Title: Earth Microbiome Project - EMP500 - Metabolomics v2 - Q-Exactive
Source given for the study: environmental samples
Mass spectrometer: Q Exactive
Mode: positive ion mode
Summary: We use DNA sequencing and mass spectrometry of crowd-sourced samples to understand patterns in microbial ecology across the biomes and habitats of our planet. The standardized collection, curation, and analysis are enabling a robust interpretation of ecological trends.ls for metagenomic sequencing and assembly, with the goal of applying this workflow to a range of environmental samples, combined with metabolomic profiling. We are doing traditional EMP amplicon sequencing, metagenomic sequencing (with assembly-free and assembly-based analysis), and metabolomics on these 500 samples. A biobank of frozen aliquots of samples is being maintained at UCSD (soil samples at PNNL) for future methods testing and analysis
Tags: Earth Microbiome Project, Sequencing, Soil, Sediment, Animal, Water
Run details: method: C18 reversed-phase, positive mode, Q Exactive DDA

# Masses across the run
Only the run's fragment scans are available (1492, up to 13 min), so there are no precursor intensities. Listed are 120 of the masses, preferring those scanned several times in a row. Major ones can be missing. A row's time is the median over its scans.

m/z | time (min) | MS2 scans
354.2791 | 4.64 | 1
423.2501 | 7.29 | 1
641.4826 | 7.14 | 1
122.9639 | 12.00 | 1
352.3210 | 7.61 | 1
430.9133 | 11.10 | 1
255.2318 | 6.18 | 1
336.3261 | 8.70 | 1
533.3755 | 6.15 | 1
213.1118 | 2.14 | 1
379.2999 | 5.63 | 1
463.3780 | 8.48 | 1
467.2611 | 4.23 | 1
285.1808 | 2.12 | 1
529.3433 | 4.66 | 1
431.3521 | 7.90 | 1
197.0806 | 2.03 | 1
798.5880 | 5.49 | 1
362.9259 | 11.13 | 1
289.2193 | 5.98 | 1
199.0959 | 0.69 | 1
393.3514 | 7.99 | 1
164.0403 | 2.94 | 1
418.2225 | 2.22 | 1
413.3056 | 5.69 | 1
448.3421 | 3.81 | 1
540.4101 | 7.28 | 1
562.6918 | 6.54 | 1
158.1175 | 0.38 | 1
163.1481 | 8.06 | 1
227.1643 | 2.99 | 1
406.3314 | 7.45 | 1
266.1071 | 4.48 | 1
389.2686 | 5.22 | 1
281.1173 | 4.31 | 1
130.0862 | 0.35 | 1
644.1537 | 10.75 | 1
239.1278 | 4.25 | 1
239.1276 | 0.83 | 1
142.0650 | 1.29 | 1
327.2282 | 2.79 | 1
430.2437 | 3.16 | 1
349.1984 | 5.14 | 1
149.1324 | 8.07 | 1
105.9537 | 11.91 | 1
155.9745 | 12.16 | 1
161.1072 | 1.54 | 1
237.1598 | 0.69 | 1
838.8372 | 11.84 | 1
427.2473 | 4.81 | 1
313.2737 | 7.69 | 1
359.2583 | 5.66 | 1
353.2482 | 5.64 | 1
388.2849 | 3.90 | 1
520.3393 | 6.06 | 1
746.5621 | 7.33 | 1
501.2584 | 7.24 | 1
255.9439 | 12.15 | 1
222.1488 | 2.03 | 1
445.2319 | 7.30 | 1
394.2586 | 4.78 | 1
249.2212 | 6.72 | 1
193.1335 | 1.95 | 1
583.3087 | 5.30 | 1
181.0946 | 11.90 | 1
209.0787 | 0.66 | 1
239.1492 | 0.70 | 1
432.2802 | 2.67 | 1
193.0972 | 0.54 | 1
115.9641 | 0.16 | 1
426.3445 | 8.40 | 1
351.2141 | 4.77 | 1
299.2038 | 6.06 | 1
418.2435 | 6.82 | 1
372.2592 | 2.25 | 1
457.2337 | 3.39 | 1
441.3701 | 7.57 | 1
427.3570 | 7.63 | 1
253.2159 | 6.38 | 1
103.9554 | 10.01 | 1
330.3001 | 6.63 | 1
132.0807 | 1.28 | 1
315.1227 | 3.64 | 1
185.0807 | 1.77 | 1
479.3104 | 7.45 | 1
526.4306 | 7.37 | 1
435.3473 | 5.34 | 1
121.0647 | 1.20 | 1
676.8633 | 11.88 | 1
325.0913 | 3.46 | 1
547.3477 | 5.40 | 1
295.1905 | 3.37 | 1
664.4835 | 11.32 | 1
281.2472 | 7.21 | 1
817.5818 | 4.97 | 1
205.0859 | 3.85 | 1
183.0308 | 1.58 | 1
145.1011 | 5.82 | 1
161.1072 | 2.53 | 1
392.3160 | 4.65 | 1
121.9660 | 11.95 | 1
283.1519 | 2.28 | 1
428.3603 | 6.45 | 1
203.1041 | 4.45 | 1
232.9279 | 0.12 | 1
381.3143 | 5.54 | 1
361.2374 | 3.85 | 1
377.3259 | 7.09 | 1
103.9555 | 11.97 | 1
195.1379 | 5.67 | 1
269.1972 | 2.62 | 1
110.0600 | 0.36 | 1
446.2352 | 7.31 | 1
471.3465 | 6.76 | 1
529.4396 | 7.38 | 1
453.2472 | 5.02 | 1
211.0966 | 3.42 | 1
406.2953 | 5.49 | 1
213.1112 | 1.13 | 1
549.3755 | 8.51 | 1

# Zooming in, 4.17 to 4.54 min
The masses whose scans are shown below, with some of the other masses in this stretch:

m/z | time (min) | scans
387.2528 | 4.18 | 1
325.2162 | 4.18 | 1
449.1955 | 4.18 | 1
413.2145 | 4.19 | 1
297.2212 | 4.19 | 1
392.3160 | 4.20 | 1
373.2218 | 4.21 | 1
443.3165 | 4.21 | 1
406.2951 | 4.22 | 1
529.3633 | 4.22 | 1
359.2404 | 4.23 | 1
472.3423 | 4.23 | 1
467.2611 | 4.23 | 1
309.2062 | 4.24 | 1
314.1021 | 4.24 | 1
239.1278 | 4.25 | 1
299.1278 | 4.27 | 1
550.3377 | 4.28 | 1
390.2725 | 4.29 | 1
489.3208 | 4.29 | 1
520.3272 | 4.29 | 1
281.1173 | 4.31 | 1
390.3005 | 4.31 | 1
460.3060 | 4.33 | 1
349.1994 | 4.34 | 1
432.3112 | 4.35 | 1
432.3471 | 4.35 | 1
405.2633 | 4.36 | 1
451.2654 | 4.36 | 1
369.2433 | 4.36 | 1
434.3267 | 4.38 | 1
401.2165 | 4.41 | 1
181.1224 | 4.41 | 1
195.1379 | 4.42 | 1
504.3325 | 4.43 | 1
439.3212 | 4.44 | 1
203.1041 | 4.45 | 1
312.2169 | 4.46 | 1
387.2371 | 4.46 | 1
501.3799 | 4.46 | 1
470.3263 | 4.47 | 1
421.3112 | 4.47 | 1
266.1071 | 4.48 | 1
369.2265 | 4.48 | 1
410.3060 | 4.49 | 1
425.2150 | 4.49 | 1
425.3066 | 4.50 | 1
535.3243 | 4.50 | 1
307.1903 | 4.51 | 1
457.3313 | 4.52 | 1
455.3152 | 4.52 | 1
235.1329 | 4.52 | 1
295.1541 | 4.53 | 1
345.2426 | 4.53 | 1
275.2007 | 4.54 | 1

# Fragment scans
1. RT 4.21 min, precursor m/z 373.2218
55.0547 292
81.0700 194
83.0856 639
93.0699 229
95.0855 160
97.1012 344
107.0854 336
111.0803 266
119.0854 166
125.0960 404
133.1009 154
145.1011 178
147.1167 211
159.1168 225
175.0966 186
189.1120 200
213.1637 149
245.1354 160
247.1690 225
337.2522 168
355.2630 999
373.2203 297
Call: Best ion formula, uncertain: C19H33O7+. This ion alone may not settle the call.
Peak formulas, by exact mass:
  55.0547 = C4H7+
  81.0700 = C6H9+
  83.0856 = C6H11+
  93.0699 = C7H9+
  95.0855 = C7H11+
  97.1012 = C7H13+
  107.0854 = C8H11+
  111.0803 = C7H11O+
  119.0854 = C9H11+
  125.0960 = C8H13O+
  159.1168 = C12H15+
  175.0966 = C8H15O4+
  189.1120 = C9H17O4+
  213.1637 = C16H21+
  247.1690 = C16H23O2+
  373.2203 = precursor

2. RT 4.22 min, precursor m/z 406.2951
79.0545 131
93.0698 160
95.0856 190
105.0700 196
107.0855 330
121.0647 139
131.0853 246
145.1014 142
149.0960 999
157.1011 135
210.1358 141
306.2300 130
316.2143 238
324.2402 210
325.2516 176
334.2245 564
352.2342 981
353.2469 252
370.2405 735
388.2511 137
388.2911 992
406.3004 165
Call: Best ion formula, uncertain: C24H40NO4+. Some main peaks are unassigned, so the spectrum may be mixed.

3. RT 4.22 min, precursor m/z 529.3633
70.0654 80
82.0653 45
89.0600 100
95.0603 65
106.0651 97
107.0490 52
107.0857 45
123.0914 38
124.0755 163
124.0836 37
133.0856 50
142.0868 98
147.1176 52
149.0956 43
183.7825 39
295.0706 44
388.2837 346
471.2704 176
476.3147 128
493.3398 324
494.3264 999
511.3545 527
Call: Ion formula C31H49N2O5+; adduct and structure open. Class: Steroids and steroid derivatives.
Peak formulas, by exact mass:
  70.0654 = C4H8N+
  82.0653 = C5H8N+
  95.0603 = C5H7N2+
  106.0651 = C7H8N+
  107.0490 = C7H7O+
  107.0857 = C8H11+
  124.0755 = C7H10NO+
  142.0868 = C7H12NO2+
  149.0956 = C10H13O+
  388.2837 = C24H38NO3+
  476.3147 = C31H42NO3+ loss of 2 H2O + NH3
  494.3264 = C31H44NO4+ loss of H2O + NH3
  511.3545 = C31H47N2O4+ loss of H2O

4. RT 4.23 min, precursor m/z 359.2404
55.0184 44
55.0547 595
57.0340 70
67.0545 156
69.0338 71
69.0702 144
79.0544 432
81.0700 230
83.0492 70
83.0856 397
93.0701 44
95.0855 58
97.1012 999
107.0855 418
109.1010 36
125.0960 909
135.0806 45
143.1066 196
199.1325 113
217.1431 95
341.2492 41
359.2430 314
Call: By mass alone: 143.1066 C8H15O2+, 125.0960 C8H13O+, 107.0855 C8H11+, 97.1012 C7H13+, 95.0855 C7H11+, 83.0856 C6H11+, 83.0492 C5H7O+, 81.0700 C6H9+, 79.0544 C6H7+, 69.0702 C5H9+, 69.0338 C4H5O+, 67.0545 C5H7+, 57.0340 C3H5O+, 55.0547 C4H7+. Tentative formulas, best first: C17H36NaO6+, score 0.18; C23H35OS+, score 0.09.

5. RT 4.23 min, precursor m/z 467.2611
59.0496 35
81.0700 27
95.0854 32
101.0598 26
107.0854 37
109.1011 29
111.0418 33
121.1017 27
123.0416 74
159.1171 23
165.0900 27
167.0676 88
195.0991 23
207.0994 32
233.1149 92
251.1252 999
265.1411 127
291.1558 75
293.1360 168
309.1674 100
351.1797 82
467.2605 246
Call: Best ion formula, uncertain: C23H40NaO8+.
Peak formulas, by exact mass:
  123.0416 = C5H8NaO2+
  167.0676 = C7H12NaO3+
  233.1149 = C12H18NaO3+
  251.1252 = C12H20NaO4+
  265.1411 = C13H22NaO4+
  291.1558 = C15H24NaO4+
  293.1360 = C14H22NaO5+
  309.1674 = C15H26NaO5+
  467.2605 = precursor

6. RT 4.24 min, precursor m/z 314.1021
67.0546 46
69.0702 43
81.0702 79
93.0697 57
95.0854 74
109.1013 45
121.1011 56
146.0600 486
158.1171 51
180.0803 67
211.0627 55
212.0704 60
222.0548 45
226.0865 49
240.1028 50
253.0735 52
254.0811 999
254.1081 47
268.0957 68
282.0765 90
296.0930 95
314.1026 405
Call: Ion formula C17H16NO5+; adduct and structure open.
Peak formulas, by exact mass:
  67.0546 = C5H7+
  69.0702 = C5H9+
  81.0702 = C6H9+
  93.0697 = C7H9+
  95.0854 = C7H11+
  146.0600 = C9H8NO+
  180.0803 = C13H10N+
  212.0704 = C13H10NO2+
  222.0548 = C14H8NO2+ loss of C3H8O3
  226.0865 = C14H12NO2+ loss of C3H4O3
  240.1028 = C15H14NO2+ loss of C2H2O3
  254.0811 = C15H12NO3+ loss of C2H4O2
  282.0765 = C16H12NO4+ loss of CH4O
  314.1026 = precursor

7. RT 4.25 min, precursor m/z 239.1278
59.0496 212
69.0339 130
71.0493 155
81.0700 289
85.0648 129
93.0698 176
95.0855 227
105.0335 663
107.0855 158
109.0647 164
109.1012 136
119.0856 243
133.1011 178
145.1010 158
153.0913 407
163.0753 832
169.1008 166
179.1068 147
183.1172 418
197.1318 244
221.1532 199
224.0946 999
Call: Losses from the precursor: C2H4O2 to 179.1068, C5H8O4 to 107.0855, C6H10O4 to 93.0698. By mass alone: 153.0913 C9H13O2+, 119.0856 C9H11+, 109.1012 C8H13+, 109.0647 C7H9O+, 107.0855 C8H11+, 95.0855 C7H11+, 93.0698 C7H9+, 85.0648 C5H9O+, 81.0700 C6H9+, 71.0493 C4H7O+, 69.0339 C4H5O+, 59.0496 C3H7O+.

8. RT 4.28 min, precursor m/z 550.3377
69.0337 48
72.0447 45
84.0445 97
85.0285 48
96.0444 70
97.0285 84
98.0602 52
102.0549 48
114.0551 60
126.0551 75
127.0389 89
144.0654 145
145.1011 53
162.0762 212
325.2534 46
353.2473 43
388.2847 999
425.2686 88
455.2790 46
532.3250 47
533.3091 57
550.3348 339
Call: Best ion formula, uncertain: C30H48NO8+. This ion alone may not settle the call.
Peak formulas, by exact mass:
  69.0337 = C4H5O+
  85.0285 = C4H5O2+
  97.0285 = C5H5O2+
  127.0389 = C6H7O3+
  162.0762 = C6H12NO4+
  325.2534 = C23H33O+
  353.2473 = C24H33O2+
  388.2847 = C24H38NO3+
  425.2686 = C27H37O4+
  455.2790 = C28H39O5+
  532.3250 = C30H46NO7+ loss of H2O
  533.3091 = C30H45O8+ loss of NH3
  550.3348 = precursor

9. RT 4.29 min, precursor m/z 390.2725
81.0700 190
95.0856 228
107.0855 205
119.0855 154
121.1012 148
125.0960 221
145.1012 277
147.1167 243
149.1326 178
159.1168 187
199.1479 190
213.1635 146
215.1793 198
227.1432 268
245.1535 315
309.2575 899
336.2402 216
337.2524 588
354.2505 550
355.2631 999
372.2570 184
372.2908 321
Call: Losses from the precursor: 2 H2O to 354.2505, 3 H2O to 336.2402. By mass alone: 159.1168 C12H15+, 149.1326 C11H17+, 125.0960 C8H13O+, 119.0855 C9H11+, 107.0855 C8H11+, 95.0856 C7H11+, 81.0700 C6H9+.

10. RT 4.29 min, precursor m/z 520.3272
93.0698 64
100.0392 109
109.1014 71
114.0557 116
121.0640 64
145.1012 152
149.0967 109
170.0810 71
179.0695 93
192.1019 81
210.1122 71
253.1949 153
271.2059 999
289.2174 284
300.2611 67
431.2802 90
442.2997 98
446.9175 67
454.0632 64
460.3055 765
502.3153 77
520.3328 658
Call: Losses from the precursor: C2H4O2 to 460.3055. By mass alone: 170.0810 C8H12NO3+, 109.1014 C8H13+, 100.0392 C4H6NO2+, 93.0698 C7H9+.

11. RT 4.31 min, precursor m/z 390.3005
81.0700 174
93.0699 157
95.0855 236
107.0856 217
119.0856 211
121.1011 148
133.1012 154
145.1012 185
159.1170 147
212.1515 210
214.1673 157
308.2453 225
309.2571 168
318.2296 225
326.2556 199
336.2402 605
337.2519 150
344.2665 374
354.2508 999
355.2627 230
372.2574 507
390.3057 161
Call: Best ion formula, uncertain: C24H40NO3+. Some main peaks are unassigned, so the spectrum may be mixed.

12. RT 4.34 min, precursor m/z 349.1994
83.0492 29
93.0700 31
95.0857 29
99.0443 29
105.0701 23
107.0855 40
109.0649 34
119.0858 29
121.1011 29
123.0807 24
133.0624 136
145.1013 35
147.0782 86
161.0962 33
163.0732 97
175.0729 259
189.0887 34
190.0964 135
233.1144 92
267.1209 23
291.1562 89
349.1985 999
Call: Best ion formula, uncertain: C18H30NaO5+.
Peak formulas, by exact mass:
  83.0492 = C5H7O+
  93.0700 = C7H9+
  95.0857 = C7H11+
  99.0443 = C5H7O2+
  105.0701 = C8H9+
  107.0855 = C8H11+
  109.0649 = C7H9O+
  119.0858 = C9H11+
  123.0807 = C8H11O+
  133.0624 = C7H10NaO+
  147.0782 = C8H12NaO+
  161.0962 = C11H13O+
  163.0732 = C8H12NaO2+
  175.0729 = C9H12NaO2+
  189.0887 = C10H14NaO2+
  233.1144 = C12H18NaO3+
  267.1209 = C12H20NaO5+ loss of C6H10
  291.1562 = C15H24NaO4+ loss of C3H6O
  349.1985 = precursor

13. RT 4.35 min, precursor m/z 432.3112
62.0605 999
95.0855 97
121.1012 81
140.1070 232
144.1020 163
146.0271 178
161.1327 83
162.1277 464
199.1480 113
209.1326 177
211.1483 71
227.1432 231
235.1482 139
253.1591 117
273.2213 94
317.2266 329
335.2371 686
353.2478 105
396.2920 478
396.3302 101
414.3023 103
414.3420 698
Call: Best ion formula, uncertain: C26H42NO4+. Class: Steroids and steroid derivatives.
Peak formulas, by exact mass:
  62.0605 = C2H8NO+
  95.0855 = C7H11+
  140.1070 = C8H14NO+
  144.1020 = C7H14NO2+
  161.1327 = C12H17+
  162.1277 = C11H16N+
  199.1480 = C15H19+
  209.1326 = C16H17+
  211.1483 = C16H19+
  227.1432 = C16H19O+
  235.1482 = C18H19+
  273.2213 = C19H29O+
  317.2266 = C24H29+
  335.2371 = C24H31O+
  353.2478 = C24H33O2+

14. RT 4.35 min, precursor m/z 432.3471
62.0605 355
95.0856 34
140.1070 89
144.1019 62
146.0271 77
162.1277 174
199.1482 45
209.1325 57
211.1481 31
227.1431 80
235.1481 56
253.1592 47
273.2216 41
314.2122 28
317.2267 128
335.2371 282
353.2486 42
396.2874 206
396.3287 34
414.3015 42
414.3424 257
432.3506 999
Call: By mass alone: 162.1277 C11H16N+, 144.1019 C7H14NO2+, 140.1070 C8H14NO+, 95.0856 C7H11+, 62.0605 C2H8NO+.

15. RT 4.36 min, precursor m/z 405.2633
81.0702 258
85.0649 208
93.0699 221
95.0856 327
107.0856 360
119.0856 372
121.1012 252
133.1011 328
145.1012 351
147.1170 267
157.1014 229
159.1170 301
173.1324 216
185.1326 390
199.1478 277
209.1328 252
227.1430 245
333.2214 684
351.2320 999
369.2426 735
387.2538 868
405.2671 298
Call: Likely formula C24H36O5 ([M+H]+, ion C24H37O5+). Class: Steroids and steroid derivatives.
Peak formulas, by exact mass:
  81.0702 = C6H9+
  85.0649 = C5H9O+
  93.0699 = C7H9+
  95.0856 = C7H11+
  107.0856 = C8H11+
  119.0856 = C9H11+
  157.1014 = C12H13+
  159.1170 = C12H15+
  173.1324 = C13H17+
  185.1326 = C14H17+
  199.1478 = C15H19+
  209.1328 = C16H17+
  227.1430 = C16H19O+
  333.2214 = C24H29O+
  351.2320 = C24H31O2+ loss of 3 H2O
  369.2426 = C24H33O3+ loss of 2 H2O
  387.2538 = C24H35O4+ loss of H2O
  405.2671 = precursor

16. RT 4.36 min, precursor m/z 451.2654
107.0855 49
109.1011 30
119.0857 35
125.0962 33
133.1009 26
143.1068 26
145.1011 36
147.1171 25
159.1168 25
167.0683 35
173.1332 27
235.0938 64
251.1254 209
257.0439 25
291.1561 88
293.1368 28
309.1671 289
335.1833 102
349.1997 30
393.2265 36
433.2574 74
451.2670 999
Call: Likely formula C23H40O7 ([M+Na]+, ion C23H40NaO7+). A better scan would help confirm this.
Peak formulas, by exact mass:
  107.0855 = C8H11+
  109.1011 = C8H13+
  119.0857 = C9H11+
  125.0962 = C8H13O+
  143.1068 = C8H15O2+
  159.1168 = C12H15+
  167.0683 = C7H12NaO3+
  173.1332 = C13H17+
  235.0938 = C11H16NaO4+
  251.1254 = C12H20NaO4+
  291.1561 = C15H24NaO4+
  293.1368 = C14H22NaO5+
  309.1671 = C15H26NaO5+
  335.1833 = C17H28NaO5+
  349.1997 = C20H29O5+
  433.2574 = C23H38NaO6+ loss of H2O
  451.2670 = precursor

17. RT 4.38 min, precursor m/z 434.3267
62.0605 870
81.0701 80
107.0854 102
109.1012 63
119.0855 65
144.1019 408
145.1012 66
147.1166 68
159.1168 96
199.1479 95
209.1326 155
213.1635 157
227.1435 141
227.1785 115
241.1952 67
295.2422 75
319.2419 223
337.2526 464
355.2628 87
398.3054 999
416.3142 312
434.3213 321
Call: [M+H-H2O]+ of C26H45NO5; probably CC(CCC(=O)OCCN)C1CCC2C3C(O)CC4CC(O)CCC4(C)C3CC(O)C12C or a near isomer.
Structure candidates for C26H45NO5 [M+H-H2O]+, most likely first:
  0.40 CC(CCC(=O)OCCN)C1CCC2C3C(O)CC4CC(O)CCC4(C)C3CC(O)C12C
  0.04 CC(CCC(=O)NCCO)C1CCC2C3C(O)CC4CC(O)CCC4(C)C3CC(O)C12C (in silico)
  0.56 not listed
Peak formulas, by exact mass:
  62.0605 = C2H8NO+
  81.0701 = C6H9+
  107.0854 = C8H11+
  109.1012 = C8H13+
  119.0855 = C9H11+
  144.1019 = C7H14NO2+
  159.1168 = C12H15+
  199.1479 = C15H19+
  209.1326 = C16H17+
  213.1635 = C16H21+
  227.1435 = C16H19O+
  227.1785 = C17H23+
  241.1952 = C18H25+
  319.2419 = C24H31+
  337.2526 = C24H33O+
  355.2628 = C24H35O2+
  398.3054 = C26H40NO2+ loss of 2 H2O
  434.3213 = precursor

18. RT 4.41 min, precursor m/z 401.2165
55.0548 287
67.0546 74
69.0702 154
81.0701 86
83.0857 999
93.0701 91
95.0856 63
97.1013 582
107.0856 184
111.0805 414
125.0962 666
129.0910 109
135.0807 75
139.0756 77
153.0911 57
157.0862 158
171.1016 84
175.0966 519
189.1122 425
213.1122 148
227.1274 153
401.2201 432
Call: Best ion formula, uncertain: C20H33O8+.
Peak formulas, by exact mass:
  55.0548 = C4H7+
  67.0546 = C5H7+
  69.0702 = C5H9+
  81.0701 = C6H9+
  83.0857 = C6H11+
  93.0701 = C7H9+
  95.0856 = C7H11+
  97.1013 = C7H13+
  107.0856 = C8H11+
  111.0805 = C7H11O+
  125.0962 = C8H13O+
  129.0910 = C7H13O2+
  135.0807 = C9H11O+
  139.0756 = C8H11O2+
  153.0911 = C9H13O2+
  157.0862 = C8H13O3+
  171.1016 = C9H15O3+
  175.0966 = C8H15O4+
  189.1122 = C9H17O4+
  213.1122 = C11H17O4+
  227.1274 = C12H19O4+
  401.2201 = precursor

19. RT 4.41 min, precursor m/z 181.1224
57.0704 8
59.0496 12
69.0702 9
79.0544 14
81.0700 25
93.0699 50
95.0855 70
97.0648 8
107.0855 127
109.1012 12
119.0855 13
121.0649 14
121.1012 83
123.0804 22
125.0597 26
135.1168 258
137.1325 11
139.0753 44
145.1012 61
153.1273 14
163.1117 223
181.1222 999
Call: Dihydroactinidiolide, C11H16O2, [M+H]+, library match (level 2). SMILES CC12CCCC(C)(C)C1=CC(=O)O2. (Benzofurans).
Peak formulas, by exact mass:
  57.0704 = C4H9+
  59.0496 = C3H7O+
  69.0702 = C5H9+
  79.0544 = C6H7+
  81.0700 = C6H9+
  93.0699 = C7H9+ loss of C4H8O2
  95.0855 = C7H11+ loss of C4H6O2
  97.0648 = C6H9O+ loss of C5H8O
  107.0855 = C8H11+ loss of C3H6O2
  109.1012 = C8H13+ loss of C3H4O2
  119.0855 = C9H11+ loss of C2H6O2
  121.0649 = C8H9O+ loss of C3H8O
  123.0804 = C8H11O+ loss of C3H6O
  125.0597 = C7H9O2+ loss of C4H8
  135.1168 = C10H15+ loss of CH2O2
  137.1325 = C10H17+ loss of CO2
  139.0753 = C8H11O2+ loss of C3H6
  153.1273 = C10H17O+ loss of CO
  163.1117 = C11H15O+ loss of H2O
  181.1222 = precursor

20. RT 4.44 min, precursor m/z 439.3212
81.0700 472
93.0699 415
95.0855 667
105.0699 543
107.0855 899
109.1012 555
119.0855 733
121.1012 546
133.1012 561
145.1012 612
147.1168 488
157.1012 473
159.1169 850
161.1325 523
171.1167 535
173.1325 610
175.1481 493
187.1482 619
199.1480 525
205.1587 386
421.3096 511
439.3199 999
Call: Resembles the [M+H-H2O]+ spectrum of 9-acetyl-17-hydroxy-10,14-dimethyl-20-oxahexacyclo[11.9.0.0<2,10>.0<4,9>.0<14, 19>.0<19,21>]docosane (CC(=O)C12CCCCC1CC1C3CC4OC45CC(O)CCC5(C)C3CCC12C, m/z 369.2788); the precursor differs by +C4H6O. Ion formula C29H43O3+. The formula is firmer than the structure.
Peak formulas, by exact mass:
  81.0700 = C6H9+
  93.0699 = C7H9+
  95.0855 = C7H11+
  105.0699 = C8H9+
  107.0855 = C8H11+
  109.1012 = C8H13+
  119.0855 = C9H11+
  157.1012 = C12H13+
  159.1169 = C12H15+
  161.1325 = C12H17+
  171.1167 = C13H15+
  173.1325 = C13H17+
  175.1481 = C13H19+
  187.1482 = C14H19+
  199.1480 = C15H19+
  205.1587 = C14H21O+
  421.3096 = C29H41O2+ loss of H2O
  439.3199 = precursor

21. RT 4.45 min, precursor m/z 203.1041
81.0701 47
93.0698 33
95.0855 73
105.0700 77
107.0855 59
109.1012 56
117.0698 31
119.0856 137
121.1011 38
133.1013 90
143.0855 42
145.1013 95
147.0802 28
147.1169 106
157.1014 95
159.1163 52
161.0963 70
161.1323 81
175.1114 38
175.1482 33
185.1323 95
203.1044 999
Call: Appears at about the same time as scan 19, and the two masses fit one molecule, C11H16O2, as [M+H]+ there and [M+Na]+ here. The ion is then C11H16NaO2+.
Peak formulas, by exact mass:
  81.0701 = C6H9+
  93.0698 = C7H9+
  95.0855 = C7H11+
  105.0700 = C8H9+ loss of C3H7NaO2
  107.0855 = C8H11+ loss of C3H5NaO2
  109.1012 = C8H13+ loss of C3H3NaO2
  117.0698 = C9H9+
  119.0856 = C9H11+ loss of C2H5NaO2
  143.0855 = C11H11+
  147.0802 = C10H11O+
  161.0963 = C11H13O+
  203.1044 = precursor

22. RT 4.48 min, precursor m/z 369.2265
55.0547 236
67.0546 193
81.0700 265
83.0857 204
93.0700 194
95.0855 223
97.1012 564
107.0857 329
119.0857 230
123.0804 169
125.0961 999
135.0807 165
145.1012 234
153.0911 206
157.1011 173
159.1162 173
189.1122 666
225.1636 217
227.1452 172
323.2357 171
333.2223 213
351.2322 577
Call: Best ion formula, uncertain: C20H33O6+. This ion alone may not settle the call.
Peak formulas, by exact mass:
  55.0547 = C4H7+
  67.0546 = C5H7+
  81.0700 = C6H9+
  83.0857 = C6H11+
  93.0700 = C7H9+
  95.0855 = C7H11+
  97.1012 = C7H13+
  107.0857 = C8H11+
  119.0857 = C9H11+
  123.0804 = C8H11O+
  125.0961 = C8H13O+
  135.0807 = C9H11O+
  153.0911 = C9H13O2+
  157.1011 = C12H13+
  159.1162 = C12H15+
  189.1122 = C9H17O4+
  225.1636 = C17H21+

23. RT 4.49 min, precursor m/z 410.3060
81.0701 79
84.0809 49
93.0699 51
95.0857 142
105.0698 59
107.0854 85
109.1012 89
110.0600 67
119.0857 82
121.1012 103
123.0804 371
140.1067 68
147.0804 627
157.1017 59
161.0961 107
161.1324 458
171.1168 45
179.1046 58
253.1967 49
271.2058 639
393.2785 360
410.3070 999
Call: Losses from the precursor: NH3 to 393.2785. Tentative formulas, best first: C27H40NO2+, score 0.83. If C27H40NO2+: peaks explained: 393.2785 C27H37O2+, 271.2058 C19H27O+, 171.1168 C13H15+, 161.1324 C12H17+, 161.0961 C11H13O+, 157.1017 C12H13+, 147.0804 C10H11O+, 140.1067 C8H14NO+, 123.0804 C8H11O+, 119.0857 C9H11+, 110.0600 C6H8NO+, 109.1012 C8H13+, 107.0854 C8H11+, 105.0698 C8H9+, 95.0857 C7H11+, 93.0699 C7H9+, 84.0809 C5H10N+, 81.0701 C6H9+.

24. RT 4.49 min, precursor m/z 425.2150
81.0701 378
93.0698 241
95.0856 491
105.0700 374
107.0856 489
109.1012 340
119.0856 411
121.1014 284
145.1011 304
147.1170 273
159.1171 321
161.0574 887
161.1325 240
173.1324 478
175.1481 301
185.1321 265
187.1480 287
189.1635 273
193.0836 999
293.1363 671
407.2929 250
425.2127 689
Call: By mass alone: 173.1324 C13H17+, 161.1325 C12H17+, 159.1171 C12H15+, 119.0856 C9H11+, 109.1012 C8H13+, 107.0856 C8H11+, 105.0700 C8H9+, 95.0856 C7H11+, 93.0698 C7H9+, 81.0701 C6H9+. Tentative formulas, best first: C20H34NaO8+, score 0.09.

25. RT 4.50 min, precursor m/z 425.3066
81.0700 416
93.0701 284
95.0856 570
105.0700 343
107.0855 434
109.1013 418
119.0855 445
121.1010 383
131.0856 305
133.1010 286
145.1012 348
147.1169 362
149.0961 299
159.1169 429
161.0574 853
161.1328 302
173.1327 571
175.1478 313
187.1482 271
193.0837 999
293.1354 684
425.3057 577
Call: By mass alone: 173.1327 C13H17+, 161.1328 C12H17+, 159.1169 C12H15+, 149.0961 C10H13O+, 131.0856 C10H11+, 119.0855 C9H11+, 109.1013 C8H13+, 107.0855 C8H11+, 105.0700 C8H9+, 95.0856 C7H11+, 93.0701 C7H9+, 81.0700 C6H9+.

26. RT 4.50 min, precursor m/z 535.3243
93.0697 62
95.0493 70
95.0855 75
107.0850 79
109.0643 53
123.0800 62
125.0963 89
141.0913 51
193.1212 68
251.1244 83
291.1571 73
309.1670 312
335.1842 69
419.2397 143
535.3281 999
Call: Tentative formulas, best first: C28H48NaO8+, score 0.61. Top candidate: [M+Na]+ of C28H48O8. If C28H48NaO8+: fragments: 419.2397 C22H36NaO6+, 335.1842 C19H27O5+, 309.1670 C15H26NaO5+, 291.1571 C15H24NaO4+, 251.1244 C12H20NaO4+, 141.0913 C8H13O2+, 125.0963 C8H13O+, 123.0800 C8H11O+, 109.0643 C7H9O+, 107.0850 C8H11+, 95.0855 C7H11+, 95.0493 C6H7O+, 93.0697 C7H9+.

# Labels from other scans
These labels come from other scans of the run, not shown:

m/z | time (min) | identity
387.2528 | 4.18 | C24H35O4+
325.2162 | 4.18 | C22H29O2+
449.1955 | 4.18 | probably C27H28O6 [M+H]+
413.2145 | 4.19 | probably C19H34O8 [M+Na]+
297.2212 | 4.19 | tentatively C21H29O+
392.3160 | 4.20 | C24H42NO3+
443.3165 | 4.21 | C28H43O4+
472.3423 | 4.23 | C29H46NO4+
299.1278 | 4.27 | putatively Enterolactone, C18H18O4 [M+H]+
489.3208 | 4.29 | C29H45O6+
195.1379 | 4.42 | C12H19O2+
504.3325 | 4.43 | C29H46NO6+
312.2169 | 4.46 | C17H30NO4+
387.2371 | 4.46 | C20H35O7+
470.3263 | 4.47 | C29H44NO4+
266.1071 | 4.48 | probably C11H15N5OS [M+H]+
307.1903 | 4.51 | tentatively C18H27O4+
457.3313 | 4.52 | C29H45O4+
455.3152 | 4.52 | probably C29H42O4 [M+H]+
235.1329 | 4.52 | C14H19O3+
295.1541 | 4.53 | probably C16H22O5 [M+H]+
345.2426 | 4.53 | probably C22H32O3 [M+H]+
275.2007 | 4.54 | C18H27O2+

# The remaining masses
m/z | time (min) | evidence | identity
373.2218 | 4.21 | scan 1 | tentatively C19H33O7+
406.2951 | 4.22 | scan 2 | tentatively C24H40NO4+ (the spectrum may be mixed)
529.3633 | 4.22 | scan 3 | C31H49N2O5+
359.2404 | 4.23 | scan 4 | no label
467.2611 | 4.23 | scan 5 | tentatively C23H40NaO8+
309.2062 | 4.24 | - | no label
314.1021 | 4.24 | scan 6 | C17H16NO5+
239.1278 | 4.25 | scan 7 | no label
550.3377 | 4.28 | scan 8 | tentatively C30H48NO8+
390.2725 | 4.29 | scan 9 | no label
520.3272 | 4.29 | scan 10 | no label
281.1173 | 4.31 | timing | probably [M+H-H2O]+ of the molecule that gives 299.1278 (putatively Enterolactone)
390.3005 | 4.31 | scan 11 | tentatively C24H40NO3+ (the spectrum may be mixed)
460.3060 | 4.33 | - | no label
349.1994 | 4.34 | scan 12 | tentatively C18H30NaO5+
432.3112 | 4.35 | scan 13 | tentatively C26H42NO4+
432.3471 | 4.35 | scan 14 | no label
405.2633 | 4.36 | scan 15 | probably C24H36O5 [M+H]+
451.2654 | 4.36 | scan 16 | probably C23H40O7 [M+Na]+
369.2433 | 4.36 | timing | probably [M+H-2H2O]+ of the molecule that gives 405.2633 (C24H36O5)
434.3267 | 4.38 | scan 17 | likely CC(CCC(=O)OCCN)C1CCC2C3C(O)CC4CC(O)CCC4(C)C3CC(O)C12C or an isomer, C26H45NO5 [M+H-H2O]+
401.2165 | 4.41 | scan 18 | tentatively C20H33O8+
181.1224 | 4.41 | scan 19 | putatively Dihydroactinidiolide, C11H16O2 [M+H]+
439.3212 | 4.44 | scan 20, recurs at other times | C29H43O3+ (perhaps background, or a peak's tail)
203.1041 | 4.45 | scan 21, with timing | probably [M+Na]+ of the molecule that gives 181.1224 (putatively Dihydroactinidiolide)
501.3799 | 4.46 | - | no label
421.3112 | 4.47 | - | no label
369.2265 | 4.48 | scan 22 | tentatively C20H33O6+
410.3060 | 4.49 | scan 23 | no label
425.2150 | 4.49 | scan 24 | no label
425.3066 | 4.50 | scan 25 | no label
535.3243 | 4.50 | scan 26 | no label

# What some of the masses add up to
- At 4.27 min, 2 masses probably come from one molecule, putatively Enterolactone (C18H18O4): 299.1278 [M+H]+ and 281.1173 [M+H-H2O]+.
- At 4.36 min, 2 masses probably come from one molecule, C24H36O5: 405.2633 [M+H]+ and 369.2433 [M+H-2H2O]+.
- At 4.41 min, 2 masses probably come from one molecule, putatively Dihydroactinidiolide (C11H16O2): 181.1224 [M+H]+ and 203.1041 [M+Na]+.